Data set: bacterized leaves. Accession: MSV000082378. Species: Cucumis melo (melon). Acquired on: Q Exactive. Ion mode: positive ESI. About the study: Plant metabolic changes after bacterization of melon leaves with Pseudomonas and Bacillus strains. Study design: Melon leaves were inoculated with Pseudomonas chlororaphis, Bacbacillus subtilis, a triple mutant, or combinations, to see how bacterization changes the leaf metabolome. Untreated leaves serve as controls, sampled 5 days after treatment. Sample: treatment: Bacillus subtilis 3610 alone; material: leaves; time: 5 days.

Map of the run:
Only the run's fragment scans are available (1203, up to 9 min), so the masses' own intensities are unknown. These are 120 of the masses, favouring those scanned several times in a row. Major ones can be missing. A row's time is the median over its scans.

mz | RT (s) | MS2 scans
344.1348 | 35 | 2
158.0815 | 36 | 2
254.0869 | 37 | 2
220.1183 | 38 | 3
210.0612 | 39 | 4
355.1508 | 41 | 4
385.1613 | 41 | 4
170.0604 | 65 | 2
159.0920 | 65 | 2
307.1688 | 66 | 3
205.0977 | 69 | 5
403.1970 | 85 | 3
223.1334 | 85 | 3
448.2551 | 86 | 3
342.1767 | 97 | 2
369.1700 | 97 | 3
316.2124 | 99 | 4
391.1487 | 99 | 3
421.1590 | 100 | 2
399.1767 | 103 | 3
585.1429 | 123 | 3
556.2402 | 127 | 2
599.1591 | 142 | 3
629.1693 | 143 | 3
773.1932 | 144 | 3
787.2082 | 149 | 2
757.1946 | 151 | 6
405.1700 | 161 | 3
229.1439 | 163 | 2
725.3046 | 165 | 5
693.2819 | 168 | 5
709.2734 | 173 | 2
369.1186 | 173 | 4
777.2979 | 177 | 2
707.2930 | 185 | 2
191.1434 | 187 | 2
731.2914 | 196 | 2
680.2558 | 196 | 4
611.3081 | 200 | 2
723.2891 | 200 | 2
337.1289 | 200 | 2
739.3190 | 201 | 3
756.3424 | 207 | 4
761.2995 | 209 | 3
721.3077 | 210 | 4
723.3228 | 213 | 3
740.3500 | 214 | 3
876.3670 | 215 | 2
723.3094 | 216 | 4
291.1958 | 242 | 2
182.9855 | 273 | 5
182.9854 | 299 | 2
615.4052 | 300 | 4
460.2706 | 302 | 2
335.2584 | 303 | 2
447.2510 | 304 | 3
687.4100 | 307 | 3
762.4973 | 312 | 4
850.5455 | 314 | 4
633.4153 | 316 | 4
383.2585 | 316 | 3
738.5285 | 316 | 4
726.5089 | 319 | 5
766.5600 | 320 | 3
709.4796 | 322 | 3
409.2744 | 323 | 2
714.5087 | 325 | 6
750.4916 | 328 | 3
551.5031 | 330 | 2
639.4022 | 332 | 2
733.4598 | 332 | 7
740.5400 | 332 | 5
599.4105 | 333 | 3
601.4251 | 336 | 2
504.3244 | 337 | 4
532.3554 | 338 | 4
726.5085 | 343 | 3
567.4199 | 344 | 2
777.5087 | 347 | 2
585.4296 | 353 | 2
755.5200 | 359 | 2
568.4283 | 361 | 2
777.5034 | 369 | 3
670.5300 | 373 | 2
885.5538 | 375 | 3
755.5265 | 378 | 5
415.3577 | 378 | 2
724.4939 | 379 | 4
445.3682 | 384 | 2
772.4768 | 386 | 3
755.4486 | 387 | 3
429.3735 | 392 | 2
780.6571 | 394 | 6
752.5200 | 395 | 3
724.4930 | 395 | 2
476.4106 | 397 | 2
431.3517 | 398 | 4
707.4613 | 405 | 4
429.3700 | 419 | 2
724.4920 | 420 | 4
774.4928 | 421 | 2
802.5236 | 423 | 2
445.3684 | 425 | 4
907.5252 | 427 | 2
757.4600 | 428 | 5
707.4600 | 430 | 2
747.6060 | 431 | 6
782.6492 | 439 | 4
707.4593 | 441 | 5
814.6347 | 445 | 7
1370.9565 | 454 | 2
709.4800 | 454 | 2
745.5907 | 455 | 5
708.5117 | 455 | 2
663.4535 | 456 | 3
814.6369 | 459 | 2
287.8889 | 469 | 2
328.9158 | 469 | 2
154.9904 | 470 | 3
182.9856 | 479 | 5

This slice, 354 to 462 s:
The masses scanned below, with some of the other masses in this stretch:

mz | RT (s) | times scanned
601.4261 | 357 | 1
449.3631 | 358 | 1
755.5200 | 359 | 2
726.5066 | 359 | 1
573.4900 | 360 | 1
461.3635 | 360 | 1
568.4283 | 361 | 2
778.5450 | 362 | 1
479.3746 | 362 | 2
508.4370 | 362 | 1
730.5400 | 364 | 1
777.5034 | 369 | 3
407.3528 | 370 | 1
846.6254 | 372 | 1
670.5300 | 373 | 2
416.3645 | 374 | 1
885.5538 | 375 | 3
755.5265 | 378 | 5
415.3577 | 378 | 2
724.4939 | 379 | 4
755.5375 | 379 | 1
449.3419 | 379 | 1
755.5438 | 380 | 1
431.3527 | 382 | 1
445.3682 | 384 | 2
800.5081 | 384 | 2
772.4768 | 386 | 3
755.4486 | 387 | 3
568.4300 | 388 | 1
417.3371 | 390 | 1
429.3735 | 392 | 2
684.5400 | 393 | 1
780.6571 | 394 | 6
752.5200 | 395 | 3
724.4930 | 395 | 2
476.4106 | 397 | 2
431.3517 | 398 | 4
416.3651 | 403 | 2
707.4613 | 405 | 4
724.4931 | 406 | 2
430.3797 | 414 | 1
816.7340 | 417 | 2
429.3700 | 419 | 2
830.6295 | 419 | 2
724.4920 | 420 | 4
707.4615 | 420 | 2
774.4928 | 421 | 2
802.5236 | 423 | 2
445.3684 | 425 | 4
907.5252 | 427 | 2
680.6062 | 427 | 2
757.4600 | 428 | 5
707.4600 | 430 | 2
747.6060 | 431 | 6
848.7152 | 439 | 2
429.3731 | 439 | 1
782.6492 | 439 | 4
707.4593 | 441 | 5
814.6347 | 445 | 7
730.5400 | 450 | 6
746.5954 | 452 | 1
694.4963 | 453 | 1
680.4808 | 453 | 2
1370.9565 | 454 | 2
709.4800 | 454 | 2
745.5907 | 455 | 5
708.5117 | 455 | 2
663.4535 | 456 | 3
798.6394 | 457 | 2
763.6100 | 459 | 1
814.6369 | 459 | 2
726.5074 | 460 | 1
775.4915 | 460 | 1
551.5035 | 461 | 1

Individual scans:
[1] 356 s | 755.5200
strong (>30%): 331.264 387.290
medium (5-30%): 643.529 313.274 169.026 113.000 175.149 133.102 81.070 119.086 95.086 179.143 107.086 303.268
Low-mass fragments fit 133.102 C10H13+, 119.086 C9H11+, 107.086 C8H11+, 95.086 C7H11+, 81.070 C6H9+.

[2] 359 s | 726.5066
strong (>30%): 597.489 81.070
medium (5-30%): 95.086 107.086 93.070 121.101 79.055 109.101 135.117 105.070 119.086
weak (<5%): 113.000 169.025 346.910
Tentatively CCC=CCC=CCC=CCCCCCCCC(=O)OC(COC(=O)CCCCCCCC=CCC=CCCCCC)COP(=O)(O)OC or a related isomer (C40H69O8P, [M+NH4]+).
Annotated peaks: m/z 597.489 C39H65O4+; m/z 169.025 C4H10O5P+; m/z 135.117 C10H15+; m/z 121.101 C9H13+; m/z 119.086 C9H11+; m/z 113.000 CH6O4P+; m/z 109.101 C8H13+; m/z 107.086 C8H11+; m/z 105.070 C8H9+; m/z 95.086 C7H11+; m/z 93.070 C7H9+; m/z 81.070 C6H9+; m/z 79.055 C6H7+

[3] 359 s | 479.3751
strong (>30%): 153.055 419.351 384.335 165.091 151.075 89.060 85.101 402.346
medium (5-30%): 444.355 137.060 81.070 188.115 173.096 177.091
C29H51O5+; most likely C29H50O5 as [M+H]+. No structure assigned.
Annotated peaks: m/z 177.091 C11H13O2+; m/z 173.096 C12H13O+; m/z 165.091 C10H13O2+; m/z 153.055 C8H9O3+; m/z 151.075 C9H11O2+; m/z 137.060 C8H9O2+; m/z 85.101 C6H13+; m/z 81.070 C6H9+

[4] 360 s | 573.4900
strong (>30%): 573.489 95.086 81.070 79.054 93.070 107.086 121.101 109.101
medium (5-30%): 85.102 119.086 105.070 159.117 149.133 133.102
Candidate ion formulas, none certain: C37H65O4+ 0.57. If C37H65O4+: assigned ions: 159.117 C12H15+, 149.133 C11H17+, 133.102 C10H13+, 121.101 C9H13+, 119.086 C9H11+, 109.101 C8H13+, 107.086 C8H11+, 105.070 C8H9+, 95.086 C7H11+, 93.070 C7H9+, 85.102 C6H13+, 81.070 C6H9+, 79.054 C6H7+.

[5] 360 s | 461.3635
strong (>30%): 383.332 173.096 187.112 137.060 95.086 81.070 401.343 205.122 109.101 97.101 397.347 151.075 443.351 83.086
The ion is C29H49O4+.
Annotated peaks: m/z 443.351 C29H47O3+ loss of H2O; m/z 401.343 C27H45O2+ loss of C2H4O2; m/z 397.347 C28H45O+ loss of CH2O2 + H2O; m/z 383.332 C27H43O+ loss of C2H6O3; m/z 205.122 C13H17O2+; m/z 187.112 C13H15O+; m/z 173.096 C12H13O+; m/z 151.075 C9H11O2+; m/z 137.060 C8H9O2+; m/z 109.101 C8H13+; m/z 97.101 C7H13+; m/z 95.086 C7H11+; m/z 83.086 C6H11+; m/z 81.070 C6H9+

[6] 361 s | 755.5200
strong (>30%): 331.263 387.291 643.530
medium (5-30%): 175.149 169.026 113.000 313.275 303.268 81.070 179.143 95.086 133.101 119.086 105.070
Low-mass fragments fit 133.101 C10H13+, 119.086 C9H11+, 105.070 C8H9+, 95.086 C7H11+, 81.070 C6H9+. Candidate ion formulas, none certain: C42H76O9P+ 0.13.

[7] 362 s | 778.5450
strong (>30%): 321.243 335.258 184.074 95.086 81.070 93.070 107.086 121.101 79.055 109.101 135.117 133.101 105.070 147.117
[M+NH4]+ of MGDG 17:3_18:3, C44H72O10 (rule-based lipid annotation). Chain lengths come from the fragments; sn-positions and double-bond positions are open.
Annotated peaks: m/z 335.258 C21H35O3+; m/z 321.243 C20H33O3+; m/z 147.117 C11H15+; m/z 135.117 C10H15+; m/z 133.101 C10H13+; m/z 121.101 C9H13+; m/z 109.101 C8H13+; m/z 107.086 C8H11+; m/z 105.070 C8H9+; m/z 95.086 C7H11+; m/z 93.070 C7H9+; m/z 81.070 C6H9+; m/z 79.055 C6H7+

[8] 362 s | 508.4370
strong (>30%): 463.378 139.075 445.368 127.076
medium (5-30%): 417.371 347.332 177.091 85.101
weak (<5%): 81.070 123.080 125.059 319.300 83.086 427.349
Best ion formula, uncertain: C31H58NO4+.
Annotated peaks: m/z 463.378 C29H51O4+ loss of C2H7N; m/z 445.368 C29H49O3+; m/z 347.332 C24H43O+; m/z 319.300 C22H39O+; m/z 177.091 C11H13O2+; m/z 139.075 C8H11O2+; m/z 127.076 C7H11O2+; m/z 125.059 C7H9O2+; m/z 123.080 C8H11O+; m/z 85.101 C6H13+; m/z 81.070 C6H9+

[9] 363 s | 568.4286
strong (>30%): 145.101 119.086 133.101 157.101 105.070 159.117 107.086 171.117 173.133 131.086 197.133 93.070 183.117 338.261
Low-mass fragments fit 173.133 C13H17+, 171.117 C13H15+, 159.117 C12H15+, 157.101 C12H13+, 145.101 C11H13+, 133.101 C10H13+, 131.086 C10H11+, 119.086 C9H11+, 107.086 C8H11+, 105.070 C8H9+, 93.070 C7H9+. Candidate ion formulas, none certain: C36H59NO2P+ 0.16.

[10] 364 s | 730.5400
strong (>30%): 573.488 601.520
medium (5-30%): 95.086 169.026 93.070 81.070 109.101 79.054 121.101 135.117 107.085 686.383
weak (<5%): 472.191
Best ion formula, uncertain: C40H77NO8P+.
Annotated peaks: m/z 601.520 C39H69O4+; m/z 573.488 C37H65O4+; m/z 169.026 C4H10O5P+; m/z 135.117 C10H15+; m/z 121.101 C9H13+; m/z 109.101 C8H13+; m/z 107.085 C8H11+; m/z 95.086 C7H11+; m/z 93.070 C7H9+; m/z 81.070 C6H9+; m/z 79.054 C6H7+

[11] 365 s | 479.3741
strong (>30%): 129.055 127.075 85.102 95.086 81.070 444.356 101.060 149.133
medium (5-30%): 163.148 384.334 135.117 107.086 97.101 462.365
Best ion formula, uncertain: C29H51O5+.
Annotated peaks: m/z 163.148 C12H19+; m/z 149.133 C11H17+; m/z 135.117 C10H15+; m/z 129.055 C6H9O3+; m/z 127.075 C7H11O2+; m/z 107.086 C8H11+; m/z 101.060 C5H9O2+; m/z 97.101 C7H13+; m/z 95.086 C7H11+; m/z 85.102 C6H13+; m/z 81.070 C6H9+

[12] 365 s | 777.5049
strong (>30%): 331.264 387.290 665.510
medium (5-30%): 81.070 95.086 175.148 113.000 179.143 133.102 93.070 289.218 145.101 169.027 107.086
Low-mass fragments fit 145.101 C11H13+, 133.102 C10H13+, 107.086 C8H11+, 95.086 C7H11+, 93.070 C7H9+, 81.070 C6H9+.

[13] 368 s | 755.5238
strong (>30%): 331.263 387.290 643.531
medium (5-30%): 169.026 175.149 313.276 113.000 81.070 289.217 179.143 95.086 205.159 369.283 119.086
Low-mass fragments fit 119.086 C9H11+, 95.086 C7H11+, 81.070 C6H9+.

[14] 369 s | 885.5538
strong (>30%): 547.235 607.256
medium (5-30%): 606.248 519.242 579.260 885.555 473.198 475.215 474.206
Tentatively Pheophytin-b, C=Cc1c(C)c2cc3nc(c4c5[nH]c(cc6nc(cc1[nH]2)C(C=O)=C6CC)c(C)c5C(=O)C4C(=O)OC)C(CCC(=O)OCC=C(C)CCCC(C)CCCC(C)CCCC(C)C)C3C or a related isomer (C55H72N4O6, [M+H]+). Likely class: Tetrapyrroles and derivatives.
Annotated peaks: m/z 885.555 precursor; m/z 607.256 C35H35N4O6+; m/z 606.248 C35H34N4O6+•; m/z 579.260 C34H35N4O5+; m/z 547.235 C33H31N4O4+; m/z 473.198 C30H25N4O2+

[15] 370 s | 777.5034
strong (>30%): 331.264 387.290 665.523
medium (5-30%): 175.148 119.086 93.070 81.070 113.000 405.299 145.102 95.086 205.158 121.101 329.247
Low-mass fragments fit 145.102 C11H13+, 121.101 C9H13+, 119.086 C9H11+, 95.086 C7H11+, 93.070 C7H9+, 81.070 C6H9+.

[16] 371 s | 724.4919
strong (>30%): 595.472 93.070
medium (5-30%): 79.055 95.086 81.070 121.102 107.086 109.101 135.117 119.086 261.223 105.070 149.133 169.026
Best ion formula, uncertain: C38H72NNaO8P+. Another ion of the same compound would help confirm this.
Annotated peaks: m/z 149.133 C11H17+; m/z 135.117 C10H15+; m/z 121.102 C9H13+; m/z 119.086 C9H11+; m/z 109.101 C8H13+; m/z 107.086 C8H11+; m/z 105.070 C8H9+; m/z 95.086 C7H11+; m/z 93.070 C7H9+; m/z 81.070 C6H9+; m/z 79.055 C6H7+

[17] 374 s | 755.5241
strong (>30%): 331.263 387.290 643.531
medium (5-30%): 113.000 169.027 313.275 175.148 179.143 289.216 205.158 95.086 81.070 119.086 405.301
Low-mass fragments fit 119.086 C9H11+, 95.086 C7H11+, 81.070 C6H9+. Candidate ion formulas, none certain: C42H76O9P+ 0.45.

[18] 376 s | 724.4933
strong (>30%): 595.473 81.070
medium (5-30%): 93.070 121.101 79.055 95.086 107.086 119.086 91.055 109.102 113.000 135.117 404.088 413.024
Likely CCC=CCC=CCC=CCCCCCCCC(=O)OCC(COP(=O)(O)OC)OC(=O)CCCCCCCC=CCC=CCC=CCC or a close isomer (C40H67O8P, [M+NH4]+).
Annotated peaks: m/z 135.117 C10H15+; m/z 121.101 C9H13+; m/z 119.086 C9H11+; m/z 113.000 CH6O4P+; m/z 109.102 C8H13+; m/z 107.086 C8H11+; m/z 95.086 C7H11+; m/z 93.070 C7H9+; m/z 91.055 C7H7+; m/z 81.070 C6H9+; m/z 79.055 C6H7+

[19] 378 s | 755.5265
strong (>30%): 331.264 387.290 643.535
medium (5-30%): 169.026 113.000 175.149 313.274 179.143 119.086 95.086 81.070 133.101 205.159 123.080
Low-mass fragments fit 133.101 C10H13+, 123.080 C8H11O+, 119.086 C9H11+, 95.086 C7H11+, 81.070 C6H9+.

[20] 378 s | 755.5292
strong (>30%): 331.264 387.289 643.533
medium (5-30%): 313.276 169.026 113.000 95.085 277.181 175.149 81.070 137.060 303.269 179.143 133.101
Low-mass fragments fit 133.101 C10H13+, 95.085 C7H11+, 81.070 C6H9+.

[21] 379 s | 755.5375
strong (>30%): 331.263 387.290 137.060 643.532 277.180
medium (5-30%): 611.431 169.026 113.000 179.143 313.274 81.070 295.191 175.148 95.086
Low-mass fragments fit 95.086 C7H11+, 81.070 C6H9+. Candidate ion formulas, none certain: C46H76O6P+ 0.34.

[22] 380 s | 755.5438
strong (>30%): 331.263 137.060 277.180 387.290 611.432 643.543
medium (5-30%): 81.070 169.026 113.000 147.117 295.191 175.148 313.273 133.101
Low-mass fragments fit 147.117 C11H15+, 133.101 C10H13+, 81.070 C6H9+. Candidate ion formulas, none certain: C41H75N2O10+ 0.31.

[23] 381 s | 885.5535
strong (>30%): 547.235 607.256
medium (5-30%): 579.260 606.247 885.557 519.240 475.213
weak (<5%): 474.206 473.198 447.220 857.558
Tentatively Pheophytin-b, C=Cc1c(C)c2cc3nc(c4c5[nH]c(cc6nc(cc1[nH]2)C(C=O)=C6CC)c(C)c5C(=O)C4C(=O)OC)C(CCC(=O)OCC=C(C)CCCC(C)CCCC(C)CCCC(C)C)C3C or a related isomer (C55H72N4O6, [M+H]+). Likely class: Tetrapyrroles and derivatives.
Annotated peaks: m/z 885.557 precursor; m/z 607.256 C35H35N4O6+; m/z 606.247 C35H34N4O6+•; m/z 579.260 C34H35N4O5+; m/z 547.235 C33H31N4O4+; m/z 519.240 C32H31N4O3+; m/z 474.206 C32H28NO3+

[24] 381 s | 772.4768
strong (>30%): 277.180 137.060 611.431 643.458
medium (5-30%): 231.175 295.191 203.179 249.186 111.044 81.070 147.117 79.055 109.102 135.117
Low-mass fragments fit 147.117 C11H15+, 135.117 C10H15+, 111.044 C6H7O2+, 109.102 C8H13+, 81.070 C6H9+, 79.055 C6H7+.

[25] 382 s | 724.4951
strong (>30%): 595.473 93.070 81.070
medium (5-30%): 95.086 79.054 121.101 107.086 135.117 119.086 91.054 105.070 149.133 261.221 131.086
Best ion formula, uncertain: C40H71NO8P+.
Annotated peaks: m/z 595.473 C39H63O4+; m/z 261.221 C18H29O+; m/z 149.133 C11H17+; m/z 135.117 C10H15+; m/z 131.086 C10H11+; m/z 121.101 C9H13+; m/z 119.086 C9H11+; m/z 107.086 C8H11+; m/z 105.070 C8H9+; m/z 95.086 C7H11+; m/z 93.070 C7H9+; m/z 91.054 C7H7+; m/z 81.070 C6H9+; m/z 79.054 C6H7+

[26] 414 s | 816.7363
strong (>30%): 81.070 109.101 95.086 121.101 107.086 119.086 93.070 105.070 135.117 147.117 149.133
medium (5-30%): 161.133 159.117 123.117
Low-mass fragments fit 161.133 C12H17+, 159.117 C12H15+, 149.133 C11H17+, 147.117 C11H15+, 135.117 C10H15+, 123.117 C9H15+, 121.101 C9H13+, 119.086 C9H11+, 109.101 C8H13+, 107.086 C8H11+, 105.070 C8H9+, 95.086 C7H11+, 93.070 C7H9+, 81.070 C6H9+.

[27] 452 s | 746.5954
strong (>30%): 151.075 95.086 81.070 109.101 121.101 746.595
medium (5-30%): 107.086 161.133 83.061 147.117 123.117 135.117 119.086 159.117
Low-mass fragments fit 161.133 C12H17+, 159.117 C12H15+, 147.117 C11H15+, 135.117 C10H15+, 123.117 C9H15+, 121.101 C9H13+, 119.086 C9H11+, 109.101 C8H13+, 107.086 C8H11+, 95.086 C7H11+, 83.061 C4H7N2+, 81.070 C6H9+.

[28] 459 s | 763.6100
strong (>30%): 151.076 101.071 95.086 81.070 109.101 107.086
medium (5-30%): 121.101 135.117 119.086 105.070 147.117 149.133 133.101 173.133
Low-mass fragments fit 173.133 C13H17+, 149.133 C11H17+, 147.117 C11H15+, 135.117 C10H15+, 133.101 C10H13+, 121.101 C9H13+, 119.086 C9H11+, 109.101 C8H13+, 107.086 C8H11+, 105.070 C8H9+, 101.071 C4H9N2O+, 95.086 C7H11+, 81.070 C6H9+.

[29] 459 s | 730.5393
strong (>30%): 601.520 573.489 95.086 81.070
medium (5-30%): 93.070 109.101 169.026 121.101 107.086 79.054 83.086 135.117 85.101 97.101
Best ion formula, uncertain: C40H77NO8P+.
Annotated peaks: m/z 601.520 C39H69O4+; m/z 573.489 C37H65O4+; m/z 169.026 C4H10O5P+; m/z 135.117 C10H15+; m/z 121.101 C9H13+; m/z 109.101 C8H13+; m/z 107.086 C8H11+; m/z 97.101 C7H13+; m/z 95.086 C7H11+; m/z 93.070 C7H9+; m/z 85.101 C6H13+; m/z 83.086 C6H11+; m/z 81.070 C6H9+; m/z 79.054 C6H7+

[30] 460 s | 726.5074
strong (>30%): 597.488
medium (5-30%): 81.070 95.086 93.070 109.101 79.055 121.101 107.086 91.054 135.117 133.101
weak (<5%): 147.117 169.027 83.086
Tentatively CCC=CCC=CCC=CCCCCCCCC(=O)OC(COC(=O)CCCCCCCC=CCC=CCCCCC)COP(=O)(O)OC or a related isomer (C40H69O8P, [M+NH4]+).
Annotated peaks: m/z 147.117 C11H15+; m/z 135.117 C10H15+; m/z 133.101 C10H13+; m/z 121.101 C9H13+; m/z 109.101 C8H13+; m/z 107.086 C8H11+; m/z 95.086 C7H11+; m/z 93.070 C7H9+; m/z 91.054 C7H7+; m/z 81.070 C6H9+; m/z 79.055 C6H7+

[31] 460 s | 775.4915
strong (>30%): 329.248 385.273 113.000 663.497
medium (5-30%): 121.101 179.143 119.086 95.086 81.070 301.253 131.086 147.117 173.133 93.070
Low-mass fragments fit 173.133 C13H17+, 147.117 C11H15+, 131.086 C10H11+, 121.101 C9H13+, 119.086 C9H11+, 95.086 C7H11+, 93.070 C7H9+, 81.070 C6H9+.

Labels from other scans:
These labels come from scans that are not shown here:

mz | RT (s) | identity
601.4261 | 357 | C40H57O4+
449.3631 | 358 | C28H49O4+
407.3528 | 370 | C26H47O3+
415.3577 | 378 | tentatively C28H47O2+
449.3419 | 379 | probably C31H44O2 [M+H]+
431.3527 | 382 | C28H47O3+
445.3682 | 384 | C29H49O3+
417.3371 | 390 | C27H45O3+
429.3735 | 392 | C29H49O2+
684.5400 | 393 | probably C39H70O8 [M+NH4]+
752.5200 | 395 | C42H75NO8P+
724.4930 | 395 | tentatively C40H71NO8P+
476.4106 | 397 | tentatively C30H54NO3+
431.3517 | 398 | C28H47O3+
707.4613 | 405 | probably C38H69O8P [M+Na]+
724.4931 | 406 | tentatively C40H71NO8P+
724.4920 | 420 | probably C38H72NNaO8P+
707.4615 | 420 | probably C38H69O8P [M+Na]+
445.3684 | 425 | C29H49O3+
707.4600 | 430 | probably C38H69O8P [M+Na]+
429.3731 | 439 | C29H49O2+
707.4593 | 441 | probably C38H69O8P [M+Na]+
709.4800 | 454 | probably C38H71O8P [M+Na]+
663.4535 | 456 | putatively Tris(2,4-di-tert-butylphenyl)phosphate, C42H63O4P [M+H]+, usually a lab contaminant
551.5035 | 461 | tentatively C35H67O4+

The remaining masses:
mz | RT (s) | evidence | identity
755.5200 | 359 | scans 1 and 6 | unknown
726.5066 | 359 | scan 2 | tentatively CCC=CCC=CCC=CCCCCCCCC(=O)OC(COC(=O)CCCCCCCC=CCC=CCCCCC)COP(=O)(O)OC or an isomer, C40H69O8P [M+NH4]+
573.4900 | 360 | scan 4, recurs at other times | unknown (perhaps background, or a peak's tail)
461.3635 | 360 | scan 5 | C29H49O4+
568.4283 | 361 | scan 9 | unknown
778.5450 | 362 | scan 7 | MGDG 17:3_18:3, C44H72O10 [M+NH4]+
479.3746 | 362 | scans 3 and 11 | probably C29H50O5 [M+H]+
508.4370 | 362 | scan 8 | tentatively C31H58NO4+
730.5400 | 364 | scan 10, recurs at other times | tentatively C40H77NO8P+ (perhaps background, or a peak's tail)
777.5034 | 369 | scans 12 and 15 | unknown
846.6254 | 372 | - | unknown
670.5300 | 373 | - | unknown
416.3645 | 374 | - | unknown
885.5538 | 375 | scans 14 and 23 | tentatively Pheophytin-b or an isomer, C55H72N4O6 [M+H]+
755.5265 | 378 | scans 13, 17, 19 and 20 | unknown
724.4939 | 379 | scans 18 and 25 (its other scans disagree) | likely CCC=CCC=CCC=CCCCCCCCC(=O)OCC(COP(=O)(O)OC)OC(=O)CCCCCCCC=CCC=CCC=CCC or an isomer, C40H67O8P [M+NH4]+
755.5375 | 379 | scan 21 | unknown
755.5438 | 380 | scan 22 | unknown
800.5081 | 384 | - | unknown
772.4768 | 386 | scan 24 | unknown
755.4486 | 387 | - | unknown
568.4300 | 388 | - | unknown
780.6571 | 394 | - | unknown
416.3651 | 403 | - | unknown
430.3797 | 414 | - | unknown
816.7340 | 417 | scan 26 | unknown
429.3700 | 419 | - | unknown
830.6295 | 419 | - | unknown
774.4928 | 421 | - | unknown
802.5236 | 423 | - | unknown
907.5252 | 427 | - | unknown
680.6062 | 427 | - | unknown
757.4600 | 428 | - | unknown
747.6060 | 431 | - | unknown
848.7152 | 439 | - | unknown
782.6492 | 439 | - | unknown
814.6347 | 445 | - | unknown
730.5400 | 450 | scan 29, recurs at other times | tentatively C40H77NO8P+ (perhaps background, or a peak's tail)
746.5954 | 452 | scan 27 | unknown
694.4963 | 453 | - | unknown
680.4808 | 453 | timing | probably [M+NH4]+ of the molecule that gives 663.4535 (putatively Tris(2,4-di-tert-butylphenyl)phosphate), usually a lab contaminant
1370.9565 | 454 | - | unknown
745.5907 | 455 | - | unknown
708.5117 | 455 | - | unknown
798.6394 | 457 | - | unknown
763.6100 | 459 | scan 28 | unknown
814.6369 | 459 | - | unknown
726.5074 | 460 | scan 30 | tentatively CCC=CCC=CCC=CCCCCCCCC(=O)OC(COC(=O)CCCCCCCC=CCC=CCCCCC)COP(=O)(O)OC or an isomer, C40H69O8P [M+NH4]+
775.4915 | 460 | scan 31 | unknown

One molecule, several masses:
- At 456 s, 2 masses probably come from one molecule, putatively Tris(2,4-di-tert-butylphenyl)phosphate (C42H63O4P), usually a lab contaminant: 663.4535 [M+H]+ and 680.4808 [M+NH4]+.